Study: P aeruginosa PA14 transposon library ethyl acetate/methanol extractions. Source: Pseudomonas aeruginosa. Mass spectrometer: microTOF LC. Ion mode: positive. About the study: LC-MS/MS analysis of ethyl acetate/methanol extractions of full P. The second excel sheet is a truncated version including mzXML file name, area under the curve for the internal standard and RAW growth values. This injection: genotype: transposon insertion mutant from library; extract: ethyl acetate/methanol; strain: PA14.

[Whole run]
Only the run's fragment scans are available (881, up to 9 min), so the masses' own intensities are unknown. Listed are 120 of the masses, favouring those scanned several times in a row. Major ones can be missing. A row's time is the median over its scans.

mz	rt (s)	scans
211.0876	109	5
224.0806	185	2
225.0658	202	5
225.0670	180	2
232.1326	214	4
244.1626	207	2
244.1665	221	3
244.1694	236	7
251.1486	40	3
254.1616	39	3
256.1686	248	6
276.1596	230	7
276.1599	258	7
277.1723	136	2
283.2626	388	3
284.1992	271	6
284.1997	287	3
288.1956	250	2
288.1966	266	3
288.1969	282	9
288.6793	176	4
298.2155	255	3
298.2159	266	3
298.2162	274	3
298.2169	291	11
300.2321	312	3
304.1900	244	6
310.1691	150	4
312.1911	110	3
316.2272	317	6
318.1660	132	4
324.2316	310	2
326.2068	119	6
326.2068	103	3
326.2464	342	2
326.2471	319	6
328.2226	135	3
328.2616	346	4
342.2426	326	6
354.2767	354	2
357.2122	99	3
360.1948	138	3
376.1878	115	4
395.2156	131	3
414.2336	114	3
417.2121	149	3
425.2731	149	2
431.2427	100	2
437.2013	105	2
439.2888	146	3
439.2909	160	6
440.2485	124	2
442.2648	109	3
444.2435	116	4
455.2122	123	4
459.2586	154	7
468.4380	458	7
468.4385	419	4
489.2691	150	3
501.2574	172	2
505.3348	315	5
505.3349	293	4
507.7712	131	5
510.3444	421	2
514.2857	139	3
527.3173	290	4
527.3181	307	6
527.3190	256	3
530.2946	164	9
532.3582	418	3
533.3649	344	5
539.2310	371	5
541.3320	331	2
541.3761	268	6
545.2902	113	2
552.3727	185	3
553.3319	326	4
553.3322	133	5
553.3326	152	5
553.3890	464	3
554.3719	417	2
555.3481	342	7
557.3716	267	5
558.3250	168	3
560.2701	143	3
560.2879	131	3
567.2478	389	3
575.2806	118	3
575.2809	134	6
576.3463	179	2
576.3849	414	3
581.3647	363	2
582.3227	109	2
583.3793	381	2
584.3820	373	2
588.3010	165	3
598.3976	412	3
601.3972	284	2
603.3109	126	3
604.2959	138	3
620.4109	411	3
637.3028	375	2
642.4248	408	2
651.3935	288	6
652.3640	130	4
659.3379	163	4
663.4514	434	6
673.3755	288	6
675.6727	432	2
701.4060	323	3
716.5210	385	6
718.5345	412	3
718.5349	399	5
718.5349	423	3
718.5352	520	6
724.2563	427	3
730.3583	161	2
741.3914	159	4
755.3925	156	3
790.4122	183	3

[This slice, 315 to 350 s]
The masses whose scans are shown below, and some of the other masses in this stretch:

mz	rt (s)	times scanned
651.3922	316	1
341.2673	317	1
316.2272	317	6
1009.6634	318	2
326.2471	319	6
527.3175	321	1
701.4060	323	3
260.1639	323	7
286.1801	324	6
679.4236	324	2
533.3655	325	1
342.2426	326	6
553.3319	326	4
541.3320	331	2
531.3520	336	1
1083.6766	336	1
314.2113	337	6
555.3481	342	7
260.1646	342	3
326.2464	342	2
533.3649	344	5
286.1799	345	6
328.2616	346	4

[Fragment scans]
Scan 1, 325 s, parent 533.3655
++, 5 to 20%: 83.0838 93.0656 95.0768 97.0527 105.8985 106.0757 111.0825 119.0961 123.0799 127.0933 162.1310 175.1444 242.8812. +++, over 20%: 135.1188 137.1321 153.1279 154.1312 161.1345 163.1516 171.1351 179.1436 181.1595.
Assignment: Ion formula probably C28H53O9+. Estimated probability 0.78.
Peak formulas, by exact mass: m/z 181.1595 C12H21O+; m/z 179.1436 C12H19O+; m/z 153.1279 C10H17O+; m/z 137.1321 C10H17+; m/z 123.0799 C8H11O+; m/z 83.0838 C6H11+

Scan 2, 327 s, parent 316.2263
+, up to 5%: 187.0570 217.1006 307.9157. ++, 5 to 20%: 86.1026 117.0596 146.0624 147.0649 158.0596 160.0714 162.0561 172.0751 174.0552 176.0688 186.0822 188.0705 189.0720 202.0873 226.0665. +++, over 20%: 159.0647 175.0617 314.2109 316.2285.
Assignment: C20H30NO2+; most likely C20H29NO2 as [M+H]+. No structure assigned.

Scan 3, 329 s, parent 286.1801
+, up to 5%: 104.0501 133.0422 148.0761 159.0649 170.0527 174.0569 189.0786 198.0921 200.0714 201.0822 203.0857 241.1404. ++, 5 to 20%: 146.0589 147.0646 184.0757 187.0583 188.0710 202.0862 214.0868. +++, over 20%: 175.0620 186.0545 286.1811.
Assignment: Likely calcium adduct ion: CaC15H29NNa+. Estimated probability 0.79.

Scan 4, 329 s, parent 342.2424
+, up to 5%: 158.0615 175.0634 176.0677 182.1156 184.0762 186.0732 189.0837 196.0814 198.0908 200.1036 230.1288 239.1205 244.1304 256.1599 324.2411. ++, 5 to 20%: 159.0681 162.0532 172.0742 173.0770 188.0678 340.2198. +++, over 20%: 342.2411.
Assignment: Ion formula probably C22H32NO2+. Estimated probability 0.88.
Peak formulas, by exact mass: m/z 342.2411 precursor; m/z 244.1304 C15H18NO2+ (C7H14 lost); m/z 198.0908 C13H12NO+ (C9H20O lost); m/z 184.0762 C12H10NO+ (C10H22O lost); m/z 182.1156 C10H16NO2+ (C12H16 lost); m/z 172.0742 C11H10NO+ (C11H22O lost); m/z 162.0532 C9H8NO2+ (C13H24 lost); m/z 158.0615 C10H8NO+ (C12H24O lost)

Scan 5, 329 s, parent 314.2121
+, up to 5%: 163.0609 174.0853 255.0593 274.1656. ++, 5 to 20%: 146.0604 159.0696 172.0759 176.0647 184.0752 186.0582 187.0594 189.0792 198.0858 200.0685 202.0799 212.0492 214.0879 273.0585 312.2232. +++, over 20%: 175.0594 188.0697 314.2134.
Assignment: C20H28NO2+; most likely C20H27NO2 as [M+H]+. No structure assigned. Estimated probability 0.81. Likely class: Quinolines and derivatives.
Peak formulas, by exact mass: m/z 314.2134 precursor; m/z 214.0879 C13H12NO2+ (C7H16 lost); m/z 200.0685 C12H10NO2+ (C8H18 lost); m/z 188.0697 C11H10NO2+ (C9H18 lost); m/z 184.0752 C12H10NO+ (C8H18O lost); m/z 172.0759 C11H10NO+ (C9H18O lost); m/z 146.0604 C9H8NO+ (C11H20O lost)
Chance of each structure for C20H27NO2 [M+H]+: 18% 1-methoxy-3-methyl-2-[(E)-non-2-enyl]quinolin-4-one, CCCCCCC=CCc1c(C)c(=O)c2ccccc2n1OC; 17% 1-hydroxy-2-[(Z)-undec-4-enyl]quinolin-4-one, CCCCCCC=CCCCc1cc(=O)c2ccccc2n1O; 4% 2-((Z)-undec-4'-enyl)-4-hydroxyquinoline N-oxide, CCCCCCC=CCCCc1cc(O)c2ccccc2[n+]1[O-]; 61% something else

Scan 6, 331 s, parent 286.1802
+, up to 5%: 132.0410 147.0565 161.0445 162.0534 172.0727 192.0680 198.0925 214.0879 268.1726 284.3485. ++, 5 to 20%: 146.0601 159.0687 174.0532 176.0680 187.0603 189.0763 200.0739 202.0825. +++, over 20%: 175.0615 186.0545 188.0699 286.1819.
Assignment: Likely calcium adduct ion: CaC15H29NNa+. Estimated probability 0.79.

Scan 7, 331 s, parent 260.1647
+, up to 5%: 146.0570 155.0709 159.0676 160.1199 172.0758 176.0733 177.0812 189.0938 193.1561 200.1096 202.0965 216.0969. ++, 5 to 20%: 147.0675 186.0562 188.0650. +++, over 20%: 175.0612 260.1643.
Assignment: C16H22NO2+; most likely C16H21NO2 as [M+H]+. No structure assigned. Estimated probability 0.72.
Peak formulas, by exact mass: m/z 260.1643 precursor; m/z 172.0758 C11H10NO+ (C5H12O lost)
Chance of each structure for C16H21NO2 [M+H]+: 23% 2-heptyl-3-hydroxy-4(1H)-Quinolone, CCCCCCCc1nc2ccccc2c(O)c1O; 77% something else

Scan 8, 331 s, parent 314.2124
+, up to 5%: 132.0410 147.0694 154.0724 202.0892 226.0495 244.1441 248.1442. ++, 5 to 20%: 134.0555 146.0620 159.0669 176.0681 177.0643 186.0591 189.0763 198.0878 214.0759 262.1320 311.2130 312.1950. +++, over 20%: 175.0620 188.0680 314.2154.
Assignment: C20H28NO2+; most likely C20H27NO2 as [M+H]+. No structure assigned.

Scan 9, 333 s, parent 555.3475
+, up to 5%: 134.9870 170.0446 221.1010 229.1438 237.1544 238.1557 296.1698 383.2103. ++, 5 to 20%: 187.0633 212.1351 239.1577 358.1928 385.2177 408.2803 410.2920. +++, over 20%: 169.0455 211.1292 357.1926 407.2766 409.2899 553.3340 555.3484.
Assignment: C28H52NaO9+; most likely C28H52O9 as [M+Na]+. No structure assigned. A better scan would help confirm this. Estimated probability 0.76.
Peak formulas, by exact mass: m/z 555.3484 precursor; m/z 409.2899 C22H42NaO5+ (C6H10O4 lost); m/z 407.2766 C22H40NaO5+ (C6H12O4 lost); m/z 357.1926 C18H29O7+; m/z 211.1292 C10H20NaO3+; m/z 169.0455 C6H10NaO4+
Chance of each structure for C28H52O9 [M+Na]+: 32% CCCCCCCCCC(CC(=O)O)OC(=O)CC(CCCCCCC)OC1OC(C)C(O)C(O)C1O; 8% CCCCCCCCCC(CC(=O)OC(CCCCCCC)CC(=O)O)OC1OC(C)C(O)C(O)C1O; 60% something else

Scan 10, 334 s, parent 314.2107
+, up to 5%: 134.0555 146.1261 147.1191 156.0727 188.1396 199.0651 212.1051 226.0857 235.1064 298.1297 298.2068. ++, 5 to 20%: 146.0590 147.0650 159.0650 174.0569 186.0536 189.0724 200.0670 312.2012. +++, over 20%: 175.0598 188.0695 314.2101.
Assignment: Ion formula probably C20H28NO2+. A better scan would help confirm this.

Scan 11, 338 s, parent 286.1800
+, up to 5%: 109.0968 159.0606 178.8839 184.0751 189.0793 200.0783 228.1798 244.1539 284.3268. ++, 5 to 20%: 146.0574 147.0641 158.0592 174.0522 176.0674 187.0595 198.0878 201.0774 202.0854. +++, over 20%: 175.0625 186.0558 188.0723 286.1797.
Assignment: Likely calcium adduct ion: CaC15H29NNa+. Estimated probability 0.79.

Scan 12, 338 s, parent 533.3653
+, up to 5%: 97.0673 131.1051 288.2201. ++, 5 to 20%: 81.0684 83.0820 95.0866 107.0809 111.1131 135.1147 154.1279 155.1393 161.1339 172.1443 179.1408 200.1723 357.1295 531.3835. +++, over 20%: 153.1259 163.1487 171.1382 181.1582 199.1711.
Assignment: Elutes with scan 9, and together they fit one molecule, C28H52O9, as [M+Na]+ there and [M+H]+ here. Tentatively CCCCCCCCCC(CC(=O)OC(CCCCCCC)CC(=O)O)OC1OC(C)C(O)C(O)C1O or a related isomer (C28H52O9, [M+H]+). Estimated probability 0.52. Likely class: Fatty Acyls.
Peak formulas, by exact mass: m/z 199.1711 C12H23O2+; m/z 181.1582 C12H21O+; m/z 171.1382 C10H19O2+; m/z 163.1487 C12H19+; m/z 161.1339 C12H17+; m/z 153.1259 C10H17O+; m/z 131.1051 C7H15O2+; m/z 95.0866 C7H11+; m/z 81.0684 C6H9+
Chance of each structure for C28H52O9 [M+H]+: 26% CCCCCCCCCC(CC(=O)OC(CCCCCCC)CC(=O)O)OC1OC(C)C(O)C(O)C1O; 18% CCCCCCCCCC(CC(=O)O)OC(=O)CC(CCCCCCC)OC1OC(C)C(O)C(O)C1O; 56% something else

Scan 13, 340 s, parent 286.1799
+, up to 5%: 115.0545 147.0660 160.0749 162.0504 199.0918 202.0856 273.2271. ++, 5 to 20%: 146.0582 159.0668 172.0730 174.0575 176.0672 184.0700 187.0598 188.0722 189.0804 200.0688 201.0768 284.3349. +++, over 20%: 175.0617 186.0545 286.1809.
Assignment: Likely calcium adduct ion: CaC15H29NNa+. Estimated probability 0.79.

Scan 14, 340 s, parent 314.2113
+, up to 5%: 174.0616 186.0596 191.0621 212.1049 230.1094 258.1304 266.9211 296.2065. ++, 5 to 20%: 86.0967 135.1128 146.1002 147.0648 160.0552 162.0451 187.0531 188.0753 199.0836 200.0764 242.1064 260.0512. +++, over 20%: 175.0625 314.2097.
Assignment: Ion formula probably C20H28NO2+.

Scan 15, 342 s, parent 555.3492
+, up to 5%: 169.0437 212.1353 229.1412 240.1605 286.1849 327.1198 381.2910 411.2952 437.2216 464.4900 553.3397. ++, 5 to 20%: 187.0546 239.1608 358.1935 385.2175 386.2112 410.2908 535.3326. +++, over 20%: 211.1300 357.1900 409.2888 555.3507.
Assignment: Appears at about the same time as scan 12, and the two masses fit one molecule, C28H52O9, as [M+H]+ there and [M+Na]+ here. Without that clue: Tentatively CCCCCCCCCC(CC(=O)O)OC(=O)CC(CCCCCCC)OC1OC(C)C(O)C(O)C1O or a related isomer (C28H52O9, [M+Na]+). Estimated probability 0.52. Likely class: Fatty Acyls.
Peak formulas, by exact mass: m/z 555.3507 precursor; m/z 409.2888 C22H42NaO5+ (C6H10O4 lost); m/z 239.1608 C12H24NaO3+; m/z 211.1300 C10H20NaO3+
Chance of each structure for C28H52O9 [M+Na]+: 40% CCCCCCCCCC(CC(=O)O)OC(=O)CC(CCCCCCC)OC1OC(C)C(O)C(O)C1O; 15% CCCCCCCCCC(CC(=O)OC(CCCCCCC)CC(=O)O)OC1OC(C)C(O)C(O)C1O; 45% something else

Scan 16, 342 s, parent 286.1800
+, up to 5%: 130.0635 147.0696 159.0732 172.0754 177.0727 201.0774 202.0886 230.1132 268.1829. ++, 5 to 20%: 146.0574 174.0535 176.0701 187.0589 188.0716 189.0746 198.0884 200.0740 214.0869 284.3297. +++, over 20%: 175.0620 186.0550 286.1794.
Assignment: Likely calcium adduct ion: CaC15H29NNa+. Estimated probability 0.79.

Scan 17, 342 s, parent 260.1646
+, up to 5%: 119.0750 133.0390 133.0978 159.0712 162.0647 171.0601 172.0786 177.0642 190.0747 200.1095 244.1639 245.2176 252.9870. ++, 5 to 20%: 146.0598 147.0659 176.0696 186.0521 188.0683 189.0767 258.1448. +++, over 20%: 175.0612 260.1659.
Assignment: Ion formula probably C16H22NO2+. A better scan would help confirm this.

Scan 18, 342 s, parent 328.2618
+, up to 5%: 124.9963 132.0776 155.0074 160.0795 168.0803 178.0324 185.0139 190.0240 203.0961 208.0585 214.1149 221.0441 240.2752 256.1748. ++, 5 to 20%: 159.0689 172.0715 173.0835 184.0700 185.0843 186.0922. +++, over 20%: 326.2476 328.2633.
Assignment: Ion formula probably C22H34NO+. A better scan would help confirm this.

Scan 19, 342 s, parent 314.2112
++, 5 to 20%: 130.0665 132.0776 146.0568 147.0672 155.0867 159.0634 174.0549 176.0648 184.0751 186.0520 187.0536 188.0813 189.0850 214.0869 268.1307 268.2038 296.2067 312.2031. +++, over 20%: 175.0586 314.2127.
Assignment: Ion formula probably C20H28NO2+.

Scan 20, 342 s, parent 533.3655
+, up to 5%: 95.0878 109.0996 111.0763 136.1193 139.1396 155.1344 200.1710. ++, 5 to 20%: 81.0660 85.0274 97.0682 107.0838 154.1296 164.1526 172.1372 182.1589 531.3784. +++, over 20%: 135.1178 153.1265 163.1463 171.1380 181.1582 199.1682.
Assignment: Comes out with scan 9, and together they fit one molecule, C28H52O9, as [M+Na]+ there and [M+H]+ here. Tentatively CCCCCCCCCC(CC(=O)OC(CCCCCCC)CC(=O)O)OC1OC(C)C(O)C(O)C1O or a related isomer (C28H52O9, [M+H]+). Estimated probability 0.52.
Peak formulas, by exact mass: m/z 199.1682 C12H23O2+; m/z 181.1582 C12H21O+; m/z 171.1380 C10H19O2+; m/z 163.1463 C12H19+; m/z 153.1265 C10H17O+; m/z 135.1178 C10H15+; m/z 109.0996 C8H13+; m/z 107.0838 C8H11+; m/z 85.0274 C4H5O2+
Chance of each structure for C28H52O9 [M+H]+: 26% CCCCCCCCCC(CC(=O)OC(CCCCCCC)CC(=O)O)OC1OC(C)C(O)C(O)C1O; 18% CCCCCCCCCC(CC(=O)O)OC(=O)CC(CCCCCCC)OC1OC(C)C(O)C(O)C1O; 56% something else

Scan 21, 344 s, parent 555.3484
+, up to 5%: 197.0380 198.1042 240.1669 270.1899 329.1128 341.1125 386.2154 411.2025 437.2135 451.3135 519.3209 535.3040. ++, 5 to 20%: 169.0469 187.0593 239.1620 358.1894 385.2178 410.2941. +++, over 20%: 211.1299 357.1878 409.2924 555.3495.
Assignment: Appears at about the same time as scan 12, and together they fit one molecule, C28H52O9, as [M+H]+ there and [M+Na]+ here. From this scan alone: Tentatively CCCCCCCCCC(CC(=O)O)OC(=O)CC(CCCCCCC)OC1OC(C)C(O)C(O)C1O or a related isomer (C28H52O9, [M+Na]+). Estimated probability 0.51.
Peak formulas, by exact mass: m/z 555.3495 precursor; m/z 411.2025 C19H32NaO8+ (C9H20O lost); m/z 409.2924 C22H42NaO5+ (C6H10O4 lost); m/z 211.1299 C10H20NaO3+; m/z 169.0469 C6H10NaO4+
Chance of each structure for C28H52O9 [M+Na]+: 41% CCCCCCCCCC(CC(=O)O)OC(=O)CC(CCCCCCC)OC1OC(C)C(O)C(O)C1O; 14% CCCCCCCCCC(CC(=O)OC(CCCCCCC)CC(=O)O)OC1OC(C)C(O)C(O)C1O; 45% something else

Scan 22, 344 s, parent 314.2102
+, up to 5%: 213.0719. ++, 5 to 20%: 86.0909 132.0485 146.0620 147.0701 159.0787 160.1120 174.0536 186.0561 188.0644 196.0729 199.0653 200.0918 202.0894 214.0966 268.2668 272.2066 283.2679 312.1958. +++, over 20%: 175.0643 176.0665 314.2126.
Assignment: Ion formula probably C20H28NO2+.

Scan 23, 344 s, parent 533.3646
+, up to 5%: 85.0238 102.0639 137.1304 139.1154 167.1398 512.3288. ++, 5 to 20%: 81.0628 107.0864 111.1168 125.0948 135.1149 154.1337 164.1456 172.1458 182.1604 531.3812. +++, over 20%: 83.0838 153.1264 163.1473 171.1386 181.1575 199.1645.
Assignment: Appears at about the same time as scan 9, and the two masses fit one molecule, C28H52O9, as [M+Na]+ there and [M+H]+ here. Tentatively CCCCCCCCCC(CC(=O)OC(CCCCCCC)CC(=O)O)OC1OC(C)C(O)C(O)C1O or a related isomer (C28H52O9, [M+H]+). A better scan would help confirm this. Estimated probability 0.52.
Peak formulas, by exact mass: m/z 181.1575 C12H21O+; m/z 171.1386 C10H19O2+; m/z 163.1473 C12H19+; m/z 153.1264 C10H17O+; m/z 135.1149 C10H15+; m/z 125.0948 C8H13O+; m/z 111.1168 C8H15+; m/z 107.0864 C8H11+; m/z 83.0838 C6H11+
Chance of each structure for C28H52O9 [M+H]+: 24% CCCCCCCCCC(CC(=O)OC(CCCCCCC)CC(=O)O)OC1OC(C)C(O)C(O)C1O; 17% CCCCCCCCCC(CC(=O)O)OC(=O)CC(CCCCCCC)OC1OC(C)C(O)C(O)C1O; 59% something else

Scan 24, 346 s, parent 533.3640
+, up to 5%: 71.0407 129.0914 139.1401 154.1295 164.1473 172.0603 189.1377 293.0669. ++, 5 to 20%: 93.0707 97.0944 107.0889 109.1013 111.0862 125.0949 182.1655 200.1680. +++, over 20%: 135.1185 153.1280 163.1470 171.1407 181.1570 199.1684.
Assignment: This mass peaks at the same time as that of scan 9, and the two masses fit one molecule, C28H52O9, as [M+Na]+ there and [M+H]+ here. Tentatively CCCCCCCCCC(CC(=O)OC(CCCCCCC)CC(=O)O)OC1OC(C)C(O)C(O)C1O or a related isomer (C28H52O9, [M+H]+). Estimated probability 0.52.
Peak formulas, by exact mass: m/z 199.1684 C12H23O2+; m/z 181.1570 C12H21O+; m/z 163.1470 C12H19+; m/z 153.1280 C10H17O+; m/z 135.1185 C10H15+; m/z 129.0914 C7H13O2+; m/z 125.0949 C8H13O+; m/z 109.1013 C8H13+; m/z 93.0707 C7H9+
Chance of each structure for C28H52O9 [M+H]+: 26% CCCCCCCCCC(CC(=O)OC(CCCCCCC)CC(=O)O)OC1OC(C)C(O)C(O)C1O; 18% CCCCCCCCCC(CC(=O)O)OC(=O)CC(CCCCCCC)OC1OC(C)C(O)C(O)C1O; 56% something else

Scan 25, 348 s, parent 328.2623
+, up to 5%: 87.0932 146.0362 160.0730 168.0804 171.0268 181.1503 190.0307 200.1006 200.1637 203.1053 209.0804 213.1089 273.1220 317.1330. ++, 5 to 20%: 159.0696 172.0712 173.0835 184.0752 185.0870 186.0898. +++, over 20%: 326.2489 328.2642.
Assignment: Ion formula probably C22H34NO+. A better scan would help confirm this.

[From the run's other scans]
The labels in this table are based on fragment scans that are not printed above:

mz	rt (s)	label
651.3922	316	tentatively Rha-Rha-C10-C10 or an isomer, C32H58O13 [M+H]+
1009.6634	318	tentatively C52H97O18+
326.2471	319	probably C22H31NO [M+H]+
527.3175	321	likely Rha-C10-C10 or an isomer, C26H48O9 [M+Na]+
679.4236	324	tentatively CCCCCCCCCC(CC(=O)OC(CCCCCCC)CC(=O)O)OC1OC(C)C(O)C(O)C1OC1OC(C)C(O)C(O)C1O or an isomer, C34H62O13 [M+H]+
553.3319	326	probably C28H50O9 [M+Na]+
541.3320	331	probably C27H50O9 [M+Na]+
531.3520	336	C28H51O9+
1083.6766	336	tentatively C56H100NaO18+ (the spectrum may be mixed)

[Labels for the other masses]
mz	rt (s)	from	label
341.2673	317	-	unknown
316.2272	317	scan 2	probably C20H29NO2 [M+H]+
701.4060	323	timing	probably [M+Na]+ of the molecule that gives 679.4236 (C34H62O13)
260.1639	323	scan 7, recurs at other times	probably C16H21NO2 [M+H]+ (perhaps background, or a peak's tail)
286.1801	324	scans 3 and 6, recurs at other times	probably a calcium adduct ion (perhaps background, or a peak's tail)
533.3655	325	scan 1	tentatively C28H53O9+
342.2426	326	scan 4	tentatively C22H32NO2+
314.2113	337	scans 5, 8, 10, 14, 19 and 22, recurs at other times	probably C20H27NO2 [M+H]+ (perhaps background, or a peak's tail)
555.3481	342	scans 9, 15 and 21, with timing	tentatively CCCCCCCCCC(CC(=O)O)OC(=O)CC(CCCCCCC)OC1OC(C)C(O)C(O)C1O or an isomer, C28H52O9 [M+Na]+, though it may just be [M+Na]+ of the molecule that gives 533.3649 (C28H52O9)
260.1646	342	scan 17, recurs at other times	tentatively C16H22NO2+ (perhaps background, or a peak's tail)
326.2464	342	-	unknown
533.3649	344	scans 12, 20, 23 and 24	tentatively CCCCCCCCCC(CC(=O)OC(CCCCCCC)CC(=O)O)OC1OC(C)C(O)C(O)C1O or an isomer, C28H52O9 [M+H]+
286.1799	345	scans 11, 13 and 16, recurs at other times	probably a calcium adduct ion (perhaps background, or a peak's tail)
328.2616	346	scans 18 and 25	tentatively C22H34NO+

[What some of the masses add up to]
- At 324 s, 2 masses probably come from one molecule, tentatively CCCCCCCCCC(CC(=O)OC(CCCCCCC)CC(=O)O)OC1OC(C)C(O)C(O)C1OC1OC(C)C(O)C(O)C1O or an isomer (C34H62O13): 679.4236 [M+H]+ and 701.4060 [M+Na]+.